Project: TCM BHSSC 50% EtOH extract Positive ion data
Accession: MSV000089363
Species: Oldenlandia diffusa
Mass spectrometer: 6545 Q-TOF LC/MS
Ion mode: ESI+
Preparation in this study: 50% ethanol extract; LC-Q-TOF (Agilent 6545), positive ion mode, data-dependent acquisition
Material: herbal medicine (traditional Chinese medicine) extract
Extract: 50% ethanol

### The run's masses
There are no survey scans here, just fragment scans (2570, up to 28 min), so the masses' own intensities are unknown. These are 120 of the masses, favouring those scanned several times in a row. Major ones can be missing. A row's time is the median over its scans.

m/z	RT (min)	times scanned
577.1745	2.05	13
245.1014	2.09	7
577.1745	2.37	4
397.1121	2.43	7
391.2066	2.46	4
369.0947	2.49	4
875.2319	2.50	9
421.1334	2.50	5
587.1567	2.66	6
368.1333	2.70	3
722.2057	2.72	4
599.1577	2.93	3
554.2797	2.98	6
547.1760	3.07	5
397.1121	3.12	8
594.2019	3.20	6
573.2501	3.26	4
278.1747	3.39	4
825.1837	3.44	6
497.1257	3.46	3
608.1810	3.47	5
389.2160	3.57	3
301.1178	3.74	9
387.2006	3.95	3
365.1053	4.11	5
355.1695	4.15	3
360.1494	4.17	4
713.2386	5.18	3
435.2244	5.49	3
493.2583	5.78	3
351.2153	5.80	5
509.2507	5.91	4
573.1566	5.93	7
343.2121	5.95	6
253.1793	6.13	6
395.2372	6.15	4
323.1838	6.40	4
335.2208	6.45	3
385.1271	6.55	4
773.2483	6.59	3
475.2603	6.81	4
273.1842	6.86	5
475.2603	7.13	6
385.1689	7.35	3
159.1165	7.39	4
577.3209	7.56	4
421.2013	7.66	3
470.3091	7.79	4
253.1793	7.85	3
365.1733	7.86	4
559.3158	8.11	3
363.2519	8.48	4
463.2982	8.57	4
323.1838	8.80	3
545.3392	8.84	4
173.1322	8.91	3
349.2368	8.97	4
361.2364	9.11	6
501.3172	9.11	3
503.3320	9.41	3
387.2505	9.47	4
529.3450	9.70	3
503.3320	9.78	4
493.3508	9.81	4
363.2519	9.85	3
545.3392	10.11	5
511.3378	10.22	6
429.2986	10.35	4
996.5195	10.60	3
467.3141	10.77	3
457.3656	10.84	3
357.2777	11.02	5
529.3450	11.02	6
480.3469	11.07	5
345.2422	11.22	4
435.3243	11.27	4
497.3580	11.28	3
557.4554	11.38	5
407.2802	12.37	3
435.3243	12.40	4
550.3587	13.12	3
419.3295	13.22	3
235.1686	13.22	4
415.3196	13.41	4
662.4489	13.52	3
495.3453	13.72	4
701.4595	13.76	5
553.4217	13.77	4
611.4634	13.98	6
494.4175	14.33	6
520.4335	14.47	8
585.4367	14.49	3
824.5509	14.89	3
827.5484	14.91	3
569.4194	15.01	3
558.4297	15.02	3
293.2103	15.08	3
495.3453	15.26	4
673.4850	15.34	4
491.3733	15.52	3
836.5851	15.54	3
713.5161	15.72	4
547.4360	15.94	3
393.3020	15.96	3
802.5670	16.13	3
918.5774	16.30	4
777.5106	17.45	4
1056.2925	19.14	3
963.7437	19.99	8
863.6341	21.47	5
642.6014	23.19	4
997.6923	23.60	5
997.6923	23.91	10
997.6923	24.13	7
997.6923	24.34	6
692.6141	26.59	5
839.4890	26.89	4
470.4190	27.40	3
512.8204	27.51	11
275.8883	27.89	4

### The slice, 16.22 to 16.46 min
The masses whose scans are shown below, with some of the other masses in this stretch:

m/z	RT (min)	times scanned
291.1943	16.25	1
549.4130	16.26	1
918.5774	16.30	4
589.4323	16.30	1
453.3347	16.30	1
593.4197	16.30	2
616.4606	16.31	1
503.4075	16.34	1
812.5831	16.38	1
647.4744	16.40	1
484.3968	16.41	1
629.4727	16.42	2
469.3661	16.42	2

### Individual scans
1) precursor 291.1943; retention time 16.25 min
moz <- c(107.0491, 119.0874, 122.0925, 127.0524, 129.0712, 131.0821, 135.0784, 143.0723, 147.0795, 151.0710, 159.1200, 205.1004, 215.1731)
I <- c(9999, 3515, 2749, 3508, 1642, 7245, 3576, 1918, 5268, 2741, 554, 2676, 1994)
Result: Tentative composition C18H27O3+. Some main peaks are unassigned, so the spectrum may be mixed.

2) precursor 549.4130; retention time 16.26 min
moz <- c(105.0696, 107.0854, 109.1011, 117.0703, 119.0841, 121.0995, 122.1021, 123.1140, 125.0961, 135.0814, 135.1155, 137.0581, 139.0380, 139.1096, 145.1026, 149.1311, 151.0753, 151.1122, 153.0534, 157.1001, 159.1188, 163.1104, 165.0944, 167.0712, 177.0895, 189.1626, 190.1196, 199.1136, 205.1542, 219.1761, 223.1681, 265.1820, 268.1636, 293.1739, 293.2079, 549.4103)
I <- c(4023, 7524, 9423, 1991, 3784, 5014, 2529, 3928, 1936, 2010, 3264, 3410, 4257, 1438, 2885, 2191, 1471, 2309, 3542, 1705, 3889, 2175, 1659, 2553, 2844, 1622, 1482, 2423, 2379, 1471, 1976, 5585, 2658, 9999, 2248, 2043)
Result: Fragments with one fitting formula: 151.1122 C10H15O+, 117.0703 C9H9+, 109.1011 C8H13+, 107.0854 C8H11+, 105.0696 C8H9+.

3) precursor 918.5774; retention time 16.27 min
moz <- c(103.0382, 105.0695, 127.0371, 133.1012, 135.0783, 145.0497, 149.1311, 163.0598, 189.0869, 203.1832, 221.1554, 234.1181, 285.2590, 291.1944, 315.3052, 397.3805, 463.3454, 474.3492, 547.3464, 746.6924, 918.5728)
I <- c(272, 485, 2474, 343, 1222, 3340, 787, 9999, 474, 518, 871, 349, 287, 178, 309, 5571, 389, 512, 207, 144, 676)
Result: Likely formula C47H80O16 ([M+NH4]+, ion C47H84NO16+). Estimated probability 0.74.
Candidates for C47H80O16 [M+NH4]+, with the chance of each:
CCC(CCC(C)C1CCC2C3CC=C4CC(OC5OC(COC6OC(CO)C(O)C(O)C6O)C(O)C(O)C5OC5OC(CO)C(O)C(O)C5O)CCC4(C)C3CCC12C)C(C)C: 38%
CCC(CCC(C)C1CCC2C3C=CC4CC(OC5OC(COC6OC(CO)C(O)C(O)C6O)C(O)C(O)C5OC5OC(CO)C(O)C(O)C5O)CCC4(C)C3CCC12C)C(C)C: 10%
something else: 52%
Fragment ions:
m/z 105.0695 C8H9+
m/z 127.0371 C6H7O3+
m/z 145.0497 C6H9O4+
m/z 149.1311 C11H17+
m/z 163.0598 C6H11O5+
m/z 397.3805 C29H49+
m/z 918.5728 C47H84NO16+ (precursor)

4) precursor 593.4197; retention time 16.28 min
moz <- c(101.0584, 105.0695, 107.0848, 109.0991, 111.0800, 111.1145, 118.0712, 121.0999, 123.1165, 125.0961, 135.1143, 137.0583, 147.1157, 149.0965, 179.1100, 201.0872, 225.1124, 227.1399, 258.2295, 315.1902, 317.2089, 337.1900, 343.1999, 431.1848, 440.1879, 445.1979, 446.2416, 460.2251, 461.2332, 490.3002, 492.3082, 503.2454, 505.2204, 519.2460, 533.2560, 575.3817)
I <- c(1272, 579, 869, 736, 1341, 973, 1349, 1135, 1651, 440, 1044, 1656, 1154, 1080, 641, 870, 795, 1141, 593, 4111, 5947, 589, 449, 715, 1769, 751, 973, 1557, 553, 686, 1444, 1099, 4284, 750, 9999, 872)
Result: Fragments with one fitting formula: 149.0965 C10H13O+, 123.1165 C9H15+, 105.0695 C8H9+.

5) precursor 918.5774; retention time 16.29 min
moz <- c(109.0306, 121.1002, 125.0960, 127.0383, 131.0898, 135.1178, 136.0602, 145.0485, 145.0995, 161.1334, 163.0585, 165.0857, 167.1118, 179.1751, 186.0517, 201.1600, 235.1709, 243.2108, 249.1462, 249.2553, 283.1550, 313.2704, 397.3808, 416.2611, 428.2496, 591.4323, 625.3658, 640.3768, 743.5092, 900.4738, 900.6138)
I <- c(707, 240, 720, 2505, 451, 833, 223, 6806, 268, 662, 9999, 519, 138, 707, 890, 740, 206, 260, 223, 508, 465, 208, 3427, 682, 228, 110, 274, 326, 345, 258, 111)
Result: Likely formula C47H80O16 ([M+NH4]+, ion C47H84NO16+). Estimated probability 0.81.
Candidates for C47H80O16 [M+NH4]+, with the chance of each:
CCC(CCC(C)C1CCC2C3CC=C4CC(OC5OC(COC6OC(CO)C(O)C(O)C6O)C(O)C(O)C5OC5OC(CO)C(O)C(O)C5O)CCC4(C)C3CCC12C)C(C)C: 19%
CCC(CCC(C)C1CCC2C3C=CC4CC(OC5OC(COC6OC(CO)C(O)C(O)C6O)C(O)C(O)C5OC5OC(CO)C(O)C(O)C5O)CCC4(C)C3CCC12C)C(C)C: 11%
CCC(CCC(C)C1CCC2C3CC=C4CC(OC5OC(CO)C(O)C(OC6OC(CO)C(O)C(O)C6O)C5OC5OC(CO)C(O)C(O)C5O)CCC4(C)C3CCC12C)C(C)C (in silico): 3%
something else: 67%
Fragment ions:
m/z 125.0960 C8H13O+
m/z 127.0383 C6H7O3+
m/z 135.1178 C10H15+
m/z 145.0485 C6H9O4+
m/z 163.0585 C6H11O5+
m/z 249.2553 C18H33+
m/z 397.3808 C29H49+
m/z 416.2611 C21H38NO7+

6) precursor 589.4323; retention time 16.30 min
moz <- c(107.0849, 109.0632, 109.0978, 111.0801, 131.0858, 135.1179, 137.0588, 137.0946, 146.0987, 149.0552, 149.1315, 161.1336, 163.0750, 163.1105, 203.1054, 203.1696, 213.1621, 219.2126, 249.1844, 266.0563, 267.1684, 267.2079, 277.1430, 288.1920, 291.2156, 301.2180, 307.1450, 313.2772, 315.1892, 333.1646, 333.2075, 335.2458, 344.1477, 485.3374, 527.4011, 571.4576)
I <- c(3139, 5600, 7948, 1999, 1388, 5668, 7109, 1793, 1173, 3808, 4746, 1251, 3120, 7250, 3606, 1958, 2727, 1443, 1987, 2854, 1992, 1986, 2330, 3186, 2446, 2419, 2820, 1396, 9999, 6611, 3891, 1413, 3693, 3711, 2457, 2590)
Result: Fragments with one fitting formula: 131.0858 C10H11+, 107.0849 C8H11+.

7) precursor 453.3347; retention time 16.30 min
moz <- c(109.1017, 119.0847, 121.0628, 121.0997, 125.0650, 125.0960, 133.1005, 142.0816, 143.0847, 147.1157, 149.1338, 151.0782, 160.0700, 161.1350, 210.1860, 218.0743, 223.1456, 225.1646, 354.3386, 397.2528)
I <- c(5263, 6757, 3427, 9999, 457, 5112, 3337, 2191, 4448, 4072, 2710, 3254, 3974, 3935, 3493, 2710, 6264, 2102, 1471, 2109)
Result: Tentative composition C30H45O3+. Estimated probability 0.73.
Fragment ions:
m/z 109.1017 C8H13+
m/z 119.0847 C9H11+
m/z 121.0997 C9H13+
m/z 125.0960 C8H13O+
m/z 133.1005 C10H13+
m/z 143.0847 C11H11+
m/z 147.1157 C11H15+
m/z 223.1456 C17H19+
m/z 225.1646 C17H21+

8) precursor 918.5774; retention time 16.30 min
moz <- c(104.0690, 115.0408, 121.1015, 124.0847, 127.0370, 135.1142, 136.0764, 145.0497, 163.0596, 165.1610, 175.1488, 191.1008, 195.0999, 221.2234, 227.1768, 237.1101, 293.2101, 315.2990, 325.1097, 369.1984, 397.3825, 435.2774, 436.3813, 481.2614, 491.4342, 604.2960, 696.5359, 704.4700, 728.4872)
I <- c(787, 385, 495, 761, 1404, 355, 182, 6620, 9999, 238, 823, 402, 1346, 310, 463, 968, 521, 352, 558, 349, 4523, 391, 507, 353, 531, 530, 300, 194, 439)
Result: Likely formula C47H80O16 ([M+NH4]+, ion C47H84NO16+). Estimated probability 0.81. Class: Steroids and steroid derivatives.
Candidates for C47H80O16 [M+NH4]+, with the chance of each:
CCC(CCC(C)C1CCC2C3CC=C4CC(OC5OC(COC6OC(CO)C(O)C(O)C6O)C(O)C(O)C5OC5OC(CO)C(O)C(O)C5O)CCC4(C)C3CCC12C)C(C)C: 29%
CCC(CCC(C)C1CCC2C3C=CC4CC(OC5OC(COC6OC(CO)C(O)C(O)C6O)C(O)C(O)C5OC5OC(CO)C(O)C(O)C5O)CCC4(C)C3CCC12C)C(C)C: 13%
CCC(CCC(C)C1CCC2C3CC=C4CC(OC5OC(CO)C(OC6OC(CO)C(OC7OC(CO)C(O)C(O)C7O)C(O)C6O)C(O)C5O)CCC4(C)C3CCC12C)C(C)C: 3%
something else: 55%
Fragment ions:
m/z 121.1015 C9H13+
m/z 145.0497 C6H9O4+
m/z 163.0596 C6H11O5+
m/z 175.1488 C13H19+
m/z 195.0999 C11H15O3+
m/z 227.1768 C17H23+
m/z 237.1101 C13H17O4+
m/z 293.2101 C18H29O3+
m/z 325.1097 C12H21O10+
m/z 397.3825 C29H49+
m/z 604.2960 C28H46NO13+
m/z 728.4872 C39H70NO11+

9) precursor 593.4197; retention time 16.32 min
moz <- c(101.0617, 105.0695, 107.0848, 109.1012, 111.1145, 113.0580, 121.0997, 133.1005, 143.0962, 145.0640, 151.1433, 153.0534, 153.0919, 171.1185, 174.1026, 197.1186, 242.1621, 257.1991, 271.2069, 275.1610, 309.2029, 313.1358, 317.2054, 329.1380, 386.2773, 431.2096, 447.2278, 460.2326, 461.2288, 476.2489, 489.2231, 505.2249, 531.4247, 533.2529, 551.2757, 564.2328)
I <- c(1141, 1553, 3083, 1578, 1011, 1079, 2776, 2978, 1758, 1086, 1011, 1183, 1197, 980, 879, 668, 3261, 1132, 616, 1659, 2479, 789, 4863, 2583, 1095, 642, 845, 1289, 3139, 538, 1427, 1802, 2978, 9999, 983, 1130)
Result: Fragments with one fitting formula: 153.0919 C9H13O2+, 133.1005 C10H13+, 109.1012 C8H13+, 105.0695 C8H9+.

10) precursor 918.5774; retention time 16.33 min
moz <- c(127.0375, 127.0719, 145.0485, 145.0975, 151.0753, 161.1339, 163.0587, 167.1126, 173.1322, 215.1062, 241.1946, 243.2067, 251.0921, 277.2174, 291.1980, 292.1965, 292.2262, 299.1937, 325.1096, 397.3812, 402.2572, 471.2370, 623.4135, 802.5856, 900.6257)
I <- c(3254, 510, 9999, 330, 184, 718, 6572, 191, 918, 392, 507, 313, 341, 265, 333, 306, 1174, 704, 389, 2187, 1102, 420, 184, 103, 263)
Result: Likely formula C47H80O16 ([M+NH4]+, ion C47H84NO16+). Estimated probability 0.81. Class: Steroids and steroid derivatives.
Candidates for C47H80O16 [M+NH4]+, with the chance of each:
CCC(CCC(C)C1CCC2C3CC=C4CC(OC5OC(COC6OC(CO)C(O)C(O)C6O)C(O)C(O)C5OC5OC(CO)C(O)C(O)C5O)CCC4(C)C3CCC12C)C(C)C: 20%
CCC(CCC(C)C1CCC2C3C=CC4CC(OC5OC(COC6OC(CO)C(O)C(O)C6O)C(O)C(O)C5OC5OC(CO)C(O)C(O)C5O)CCC4(C)C3CCC12C)C(C)C: 10%
CCC(CCC(C)C1CCC2C3CC=C4CC(OC5OC(CO)C(OC6OC(CO)C(OC7OC(CO)C(O)C(O)C7O)C(O)C6O)C(O)C5O)CCC4(C)C3CCC12C)C(C)C: 4%
something else: 66%
Fragment ions:
m/z 127.0375 C6H7O3+
m/z 145.0485 C6H9O4+
m/z 163.0587 C6H11O5+
m/z 173.1322 C13H17+
m/z 241.1946 C18H25+
m/z 292.2262 C18H30NO2+
m/z 397.3812 C29H49+
m/z 471.2370 C27H35O7+

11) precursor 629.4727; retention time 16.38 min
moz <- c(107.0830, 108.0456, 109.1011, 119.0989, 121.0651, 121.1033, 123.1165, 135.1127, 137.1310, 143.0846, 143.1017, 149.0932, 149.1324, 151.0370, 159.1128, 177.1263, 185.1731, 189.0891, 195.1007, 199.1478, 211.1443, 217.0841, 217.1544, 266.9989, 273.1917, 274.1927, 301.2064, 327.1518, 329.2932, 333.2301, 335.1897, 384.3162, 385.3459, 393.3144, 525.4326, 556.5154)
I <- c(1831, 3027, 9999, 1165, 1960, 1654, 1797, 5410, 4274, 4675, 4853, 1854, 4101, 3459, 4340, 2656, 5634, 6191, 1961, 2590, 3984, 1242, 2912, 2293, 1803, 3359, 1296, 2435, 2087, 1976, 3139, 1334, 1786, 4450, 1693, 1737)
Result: Fragments with one fitting formula: 149.1324 C11H17+, 123.1165 C9H15+, 109.1011 C8H13+.

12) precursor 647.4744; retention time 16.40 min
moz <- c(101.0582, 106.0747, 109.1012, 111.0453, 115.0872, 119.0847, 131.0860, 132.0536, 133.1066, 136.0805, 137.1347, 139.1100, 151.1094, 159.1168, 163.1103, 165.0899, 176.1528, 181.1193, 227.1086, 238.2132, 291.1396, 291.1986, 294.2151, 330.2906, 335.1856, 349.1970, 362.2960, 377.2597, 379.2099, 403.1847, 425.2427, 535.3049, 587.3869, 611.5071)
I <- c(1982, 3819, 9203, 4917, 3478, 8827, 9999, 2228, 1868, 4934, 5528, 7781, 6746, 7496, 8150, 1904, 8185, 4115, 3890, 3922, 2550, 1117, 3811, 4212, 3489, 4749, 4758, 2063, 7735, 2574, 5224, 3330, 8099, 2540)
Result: Fragments with one fitting formula: 159.1168 C12H15+, 131.0860 C10H11+, 115.0872 C5H11N2O+, 109.1012 C8H13+.

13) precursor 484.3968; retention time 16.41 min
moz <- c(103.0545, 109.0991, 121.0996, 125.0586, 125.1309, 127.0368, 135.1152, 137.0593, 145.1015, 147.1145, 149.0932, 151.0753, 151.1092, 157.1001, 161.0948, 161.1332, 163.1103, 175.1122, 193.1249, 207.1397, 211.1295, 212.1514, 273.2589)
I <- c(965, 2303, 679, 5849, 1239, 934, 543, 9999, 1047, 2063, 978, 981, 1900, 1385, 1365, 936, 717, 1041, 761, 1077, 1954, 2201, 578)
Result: Fragments with one fitting formula: 145.1015 C11H13+, 125.1309 C9H17+, 103.0545 C8H7+.

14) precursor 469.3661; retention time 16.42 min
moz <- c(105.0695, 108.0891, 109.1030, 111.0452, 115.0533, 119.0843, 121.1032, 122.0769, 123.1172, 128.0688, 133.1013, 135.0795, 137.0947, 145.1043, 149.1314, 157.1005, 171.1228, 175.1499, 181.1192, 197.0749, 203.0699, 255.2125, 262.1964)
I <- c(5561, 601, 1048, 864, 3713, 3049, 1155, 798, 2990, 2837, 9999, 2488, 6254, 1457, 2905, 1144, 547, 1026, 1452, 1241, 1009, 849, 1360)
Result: Fragments with one fitting formula: 157.1005 C12H13+, 133.1013 C10H13+, 123.1172 C9H15+, 105.0695 C8H9+.

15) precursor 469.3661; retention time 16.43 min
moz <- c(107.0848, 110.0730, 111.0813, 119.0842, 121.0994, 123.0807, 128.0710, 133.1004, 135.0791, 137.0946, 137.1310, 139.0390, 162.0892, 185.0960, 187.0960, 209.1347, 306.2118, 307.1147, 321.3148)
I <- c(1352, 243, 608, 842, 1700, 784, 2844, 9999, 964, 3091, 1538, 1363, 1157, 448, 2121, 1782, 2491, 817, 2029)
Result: Tentative formulas, best first: C26H49N2O5+ 0.09. Fragments with one fitting formula: 128.0710 C6H10NO2+, 111.0813 C7H11O+.

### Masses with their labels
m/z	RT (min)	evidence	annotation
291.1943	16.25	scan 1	tentatively C18H27O3+ (the spectrum may be mixed)
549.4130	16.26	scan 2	no label
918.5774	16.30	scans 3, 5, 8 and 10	probably C47H80O16 [M+NH4]+
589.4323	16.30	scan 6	no label
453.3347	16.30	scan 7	tentatively C30H45O3+
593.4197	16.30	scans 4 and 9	no label
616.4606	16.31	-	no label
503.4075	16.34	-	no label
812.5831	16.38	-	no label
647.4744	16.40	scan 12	no label
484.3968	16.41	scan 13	no label
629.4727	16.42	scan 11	no label
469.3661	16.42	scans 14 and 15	no label